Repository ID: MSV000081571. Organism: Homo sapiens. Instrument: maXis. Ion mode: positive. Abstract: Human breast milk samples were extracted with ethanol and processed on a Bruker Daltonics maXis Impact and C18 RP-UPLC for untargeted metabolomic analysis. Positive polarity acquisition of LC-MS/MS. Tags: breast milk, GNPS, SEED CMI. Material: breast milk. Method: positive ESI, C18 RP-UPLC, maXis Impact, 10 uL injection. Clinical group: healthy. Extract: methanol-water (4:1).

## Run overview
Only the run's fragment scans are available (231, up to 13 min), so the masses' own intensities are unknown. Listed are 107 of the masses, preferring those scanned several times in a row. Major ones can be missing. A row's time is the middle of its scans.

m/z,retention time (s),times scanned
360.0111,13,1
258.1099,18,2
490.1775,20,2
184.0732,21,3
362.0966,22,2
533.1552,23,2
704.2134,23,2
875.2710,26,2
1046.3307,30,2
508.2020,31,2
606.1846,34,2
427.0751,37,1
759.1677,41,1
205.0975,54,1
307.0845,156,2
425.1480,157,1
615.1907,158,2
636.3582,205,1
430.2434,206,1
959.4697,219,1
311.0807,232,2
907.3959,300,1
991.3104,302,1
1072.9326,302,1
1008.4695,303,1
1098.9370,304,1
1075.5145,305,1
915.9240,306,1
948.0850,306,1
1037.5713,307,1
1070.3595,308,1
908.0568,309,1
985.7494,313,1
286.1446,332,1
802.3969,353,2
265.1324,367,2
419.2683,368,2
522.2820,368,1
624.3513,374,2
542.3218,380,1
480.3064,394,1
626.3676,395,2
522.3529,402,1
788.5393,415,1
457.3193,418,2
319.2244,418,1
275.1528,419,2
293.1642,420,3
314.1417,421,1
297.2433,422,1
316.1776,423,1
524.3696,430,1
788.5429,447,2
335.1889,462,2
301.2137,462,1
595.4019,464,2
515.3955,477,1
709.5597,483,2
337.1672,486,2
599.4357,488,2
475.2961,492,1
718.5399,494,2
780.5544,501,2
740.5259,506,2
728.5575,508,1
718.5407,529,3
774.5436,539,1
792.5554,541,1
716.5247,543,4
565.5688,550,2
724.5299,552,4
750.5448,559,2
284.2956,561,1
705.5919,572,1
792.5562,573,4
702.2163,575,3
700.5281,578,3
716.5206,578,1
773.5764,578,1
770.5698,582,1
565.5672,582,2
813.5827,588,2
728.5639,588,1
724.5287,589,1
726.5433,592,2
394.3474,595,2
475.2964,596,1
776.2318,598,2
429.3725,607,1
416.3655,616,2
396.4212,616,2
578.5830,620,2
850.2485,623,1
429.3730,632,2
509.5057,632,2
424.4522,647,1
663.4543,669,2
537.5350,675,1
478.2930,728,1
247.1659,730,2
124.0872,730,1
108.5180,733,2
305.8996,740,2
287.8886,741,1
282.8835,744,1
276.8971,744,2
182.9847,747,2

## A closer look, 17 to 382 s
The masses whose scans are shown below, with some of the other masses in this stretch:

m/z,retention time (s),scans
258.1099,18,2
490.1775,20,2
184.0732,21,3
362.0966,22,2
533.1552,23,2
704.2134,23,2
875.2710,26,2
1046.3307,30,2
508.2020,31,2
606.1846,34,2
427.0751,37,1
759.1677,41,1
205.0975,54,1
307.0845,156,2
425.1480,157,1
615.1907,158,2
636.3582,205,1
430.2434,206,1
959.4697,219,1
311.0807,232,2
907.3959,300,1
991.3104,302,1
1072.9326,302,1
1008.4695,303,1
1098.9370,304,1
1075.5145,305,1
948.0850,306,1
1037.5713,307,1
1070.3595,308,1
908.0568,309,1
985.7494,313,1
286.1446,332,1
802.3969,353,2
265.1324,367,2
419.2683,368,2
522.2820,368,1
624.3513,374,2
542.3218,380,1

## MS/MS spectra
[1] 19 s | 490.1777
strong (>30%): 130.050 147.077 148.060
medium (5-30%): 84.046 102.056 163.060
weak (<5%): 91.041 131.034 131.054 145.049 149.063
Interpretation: Probably not a sample metabolite as such: magnesium adduct ion, MgC17H30N4O11+. Estimated probability 0.56.

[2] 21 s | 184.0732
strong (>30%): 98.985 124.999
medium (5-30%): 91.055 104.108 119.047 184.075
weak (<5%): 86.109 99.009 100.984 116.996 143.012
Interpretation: Ion formula C5H15NO4P+; adduct and structure open. A better scan would help confirm this. Estimated probability 0.97.
Annotated peaks: 98.985: H4O4P+ loss of C5H11N | 124.999: C2H6O4P+ loss of C3H9N | 184.075: C5H15NO4P+ (precursor)

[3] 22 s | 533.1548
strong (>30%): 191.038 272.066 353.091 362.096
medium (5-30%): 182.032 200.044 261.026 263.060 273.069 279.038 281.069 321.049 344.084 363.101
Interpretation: Precursor loses C6H12O6 to 353.091. Ranked ion formulas (unconfirmed): C20H29N4O11S+ 0.15. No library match.

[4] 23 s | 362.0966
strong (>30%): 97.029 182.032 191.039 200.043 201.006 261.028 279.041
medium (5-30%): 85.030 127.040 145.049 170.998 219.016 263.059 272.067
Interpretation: Precursor loses C6H10O5 to 200.043, C6H12O6 to 182.032. Low-mass fragments fit 127.040 C6H7O3+, 97.029 C5H5O2+. Formula: undetermined. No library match.

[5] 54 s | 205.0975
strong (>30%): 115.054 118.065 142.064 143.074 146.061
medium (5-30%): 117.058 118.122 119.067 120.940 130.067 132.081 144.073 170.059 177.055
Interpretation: C11H13N2O2+; most likely C11H12N2O2 as [M+H]+. No structure assigned. A better scan would help confirm this. Estimated probability 0.92.
Annotated peaks: 115.054: C9H7+ loss of C2H6N2O2 | 117.058: C8H7N+• | 118.065: C8H8N+ loss of C3H5NO2 | 132.081: C9H10N+ loss of C2H3NO2 | 143.074: C10H9N+•

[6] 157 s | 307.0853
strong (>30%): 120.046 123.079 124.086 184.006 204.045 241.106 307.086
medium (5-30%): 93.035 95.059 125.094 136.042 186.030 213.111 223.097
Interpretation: Ion formula C13H15N4O3S+; adduct and structure open. Estimated probability 1.00.
Annotated peaks: 95.059: C5H7N2+ | 123.079: C6H9N3+• | 136.042: C4H10NO2S+ | 184.006: C7H6NO3S+ | 204.045: C9H8N4S+• | 223.097: C13H11N4+ | 307.086: C13H15N4O3S+ (precursor)

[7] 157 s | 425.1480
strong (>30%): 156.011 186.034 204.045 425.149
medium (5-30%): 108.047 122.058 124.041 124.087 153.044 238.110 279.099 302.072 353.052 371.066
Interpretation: Tentative composition C18H25N4O6S+. Estimated probability 0.72.
Possible structures for C18H24N4O6S [M+H]+ (probability): Cc1cc(C)nc(NS(=O)(=O)c2ccc(NC3OC(C)C(O)C(O)C3O)cc2)n1 (in silico) (0.15) | none of these (0.85)
Annotated peaks: 122.058: C5H6N4+• | 124.087: C6H10N3+ | 156.011: C6H6NO2S+ | 238.110: C9H20NO4S+ | 279.099: C10H19N2O5S+ | 302.072: C15H14N2O3S+• | 425.149: C18H25N4O6S+ (precursor)

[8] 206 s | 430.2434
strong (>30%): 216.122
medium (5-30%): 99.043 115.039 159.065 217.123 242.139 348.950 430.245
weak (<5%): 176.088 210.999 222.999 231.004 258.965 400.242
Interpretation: Tentative composition C21H36NO8+. A better scan would help confirm this. Estimated probability 0.80.
Annotated peaks: 99.043: C5H7O2+ | 115.039: C5H7O3+ | 159.065: C7H11O4+ | 216.122: C10H18NO4+ | 242.139: C12H20NO4+ | 430.245: C21H36NO8+ (precursor)

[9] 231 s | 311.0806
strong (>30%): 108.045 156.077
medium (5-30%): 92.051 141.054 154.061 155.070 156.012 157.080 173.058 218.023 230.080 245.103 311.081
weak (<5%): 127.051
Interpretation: [M+H]+ of C12H14N4O4S, probably Sulfadimethoxine, COc1cc(NS(=O)(=O)c2ccc(N)cc2)nc(OC)n1. Estimated probability 0.78. Likely class: Benzene and substituted derivatives.
Possible structures for C12H14N4O4S [M+H]+ (probability): Sulfadimethoxine, COc1cc(NS(=O)(=O)c2ccc(N)cc2)nc(OC)n1 (0.78) | sulphamoprine, COc1cc(OC)nc(NS(=O)(=O)c2ccc(N)cc2)n1 (0.09) | Sulfadoxine, COc1ncnc(NS(=O)(=O)c2ccc(N)cc2)c1OC (0.05) | none of these (0.08)
Annotated peaks: 127.051: C5H7N2O2+ | 141.054: C7H9O3+ | 154.061: C6H8N3O2+ (piece *Nc1cc(OC)nc(OC)n1) | 155.070: C8H11O3+ | 156.012: C6H6NO2S+ (piece *S(=O)(=O)c1ccc(N)cc1) | 156.077: C6H10N3O2+ (piece *Nc1cc(OC)nc(OC)n1) | 173.058: C9H7N3O+• | 218.023: C6H8N3O4S+ (piece *S(=O)(=O)Nc1cc(OC)nc(OC)n1) | 245.103: C12H13N4O2+ loss of H2O2S | 311.081: C12H15N4O4S+ (precursor)

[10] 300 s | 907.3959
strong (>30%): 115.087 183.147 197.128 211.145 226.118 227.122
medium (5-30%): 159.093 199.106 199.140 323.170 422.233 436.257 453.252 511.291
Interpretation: Low-mass fragments fit 115.087 C5H11N2O+. Formula: undetermined. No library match.

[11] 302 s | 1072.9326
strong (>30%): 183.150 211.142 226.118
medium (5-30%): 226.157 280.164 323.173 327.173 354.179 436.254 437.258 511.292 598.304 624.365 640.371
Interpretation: Formula: undetermined. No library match.

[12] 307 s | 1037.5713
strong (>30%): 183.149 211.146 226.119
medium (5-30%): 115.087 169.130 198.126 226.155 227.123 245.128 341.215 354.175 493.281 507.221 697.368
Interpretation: Low-mass fragments fit 115.087 C5H11N2O+. Formula: undetermined. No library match.

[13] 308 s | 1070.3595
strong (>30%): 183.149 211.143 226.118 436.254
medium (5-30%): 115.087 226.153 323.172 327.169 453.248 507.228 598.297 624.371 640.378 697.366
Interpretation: Low-mass fragments fit 115.087 C5H11N2O+. Formula: undetermined. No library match.

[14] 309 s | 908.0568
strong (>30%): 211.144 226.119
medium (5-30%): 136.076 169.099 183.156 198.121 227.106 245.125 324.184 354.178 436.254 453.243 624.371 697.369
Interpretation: Low-mass fragments fit 136.076 C8H10NO+. Formula: undetermined. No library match.

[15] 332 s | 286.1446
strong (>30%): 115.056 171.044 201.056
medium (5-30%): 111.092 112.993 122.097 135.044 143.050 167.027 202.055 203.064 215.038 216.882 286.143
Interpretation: Ion formula C17H20NO3+; adduct and structure open. A better scan would help confirm this.

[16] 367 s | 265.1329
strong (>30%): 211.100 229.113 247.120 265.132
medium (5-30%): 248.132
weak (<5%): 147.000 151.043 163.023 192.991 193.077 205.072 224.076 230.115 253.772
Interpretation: Tentative composition C17H17N2O+. A better scan would help confirm this.

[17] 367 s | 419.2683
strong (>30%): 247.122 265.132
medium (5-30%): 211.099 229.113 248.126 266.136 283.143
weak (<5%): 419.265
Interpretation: Ranked ion formulas (unconfirmed): C19H39N4O4S+ 0.11. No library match.

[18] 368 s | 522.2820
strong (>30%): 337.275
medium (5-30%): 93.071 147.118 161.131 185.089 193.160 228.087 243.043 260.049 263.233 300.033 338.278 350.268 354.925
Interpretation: Probably LPS 18:2, C24H44NO9P, as [M+H]+. Estimated probability 0.76.
Annotated peaks: 93.071: C7H9+ | 228.087: C10H14NO5+ | 243.043: C10H12O5P+ | 337.275: C21H37O3+ | 350.268: C21H36NO3+

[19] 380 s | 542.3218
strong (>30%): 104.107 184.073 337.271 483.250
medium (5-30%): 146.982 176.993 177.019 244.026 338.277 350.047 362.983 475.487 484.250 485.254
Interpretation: Tentatively the lipid LPC 20:5 (C28H48NO7P, [M+H]+). Estimated probability 0.58.
Annotated peaks: 104.107: C5H14NO+ | 184.073: C5H15NO4P+ | 483.250: C25H40O7P+ loss of C3H9N

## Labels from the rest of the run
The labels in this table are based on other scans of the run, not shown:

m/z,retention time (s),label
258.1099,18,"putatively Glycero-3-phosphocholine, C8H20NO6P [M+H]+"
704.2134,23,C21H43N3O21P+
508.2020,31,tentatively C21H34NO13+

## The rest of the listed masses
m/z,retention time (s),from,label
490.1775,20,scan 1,probably a magnesium adduct ion
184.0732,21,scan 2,probably C5H15NO4P+
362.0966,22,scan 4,unknown
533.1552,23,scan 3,unknown
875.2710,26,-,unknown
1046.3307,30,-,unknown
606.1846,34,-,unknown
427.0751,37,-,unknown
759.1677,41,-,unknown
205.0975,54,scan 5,probably C11H12N2O2 [M+H]+
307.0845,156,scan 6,C13H15N4O3S+
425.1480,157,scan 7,tentatively C18H25N4O6S+
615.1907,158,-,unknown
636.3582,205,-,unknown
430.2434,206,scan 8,tentatively C21H36NO8+
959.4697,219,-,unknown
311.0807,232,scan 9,"likely Sulfadimethoxine, C12H14N4O4S [M+H]+, often an added standard"
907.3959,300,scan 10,unknown
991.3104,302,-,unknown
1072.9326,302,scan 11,unknown
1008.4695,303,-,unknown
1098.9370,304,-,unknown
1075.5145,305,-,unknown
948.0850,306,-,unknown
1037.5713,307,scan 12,unknown
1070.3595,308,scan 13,unknown
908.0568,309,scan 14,unknown
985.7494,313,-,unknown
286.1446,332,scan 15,probably C17H20NO3+
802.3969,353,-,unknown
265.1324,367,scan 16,tentatively C17H17N2O+
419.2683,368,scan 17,unknown
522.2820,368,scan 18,"likely LPS 18:2, C24H44NO9P [M+H]+"
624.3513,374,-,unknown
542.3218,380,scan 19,"tentatively LPC 20:5, C28H48NO7P [M+H]+"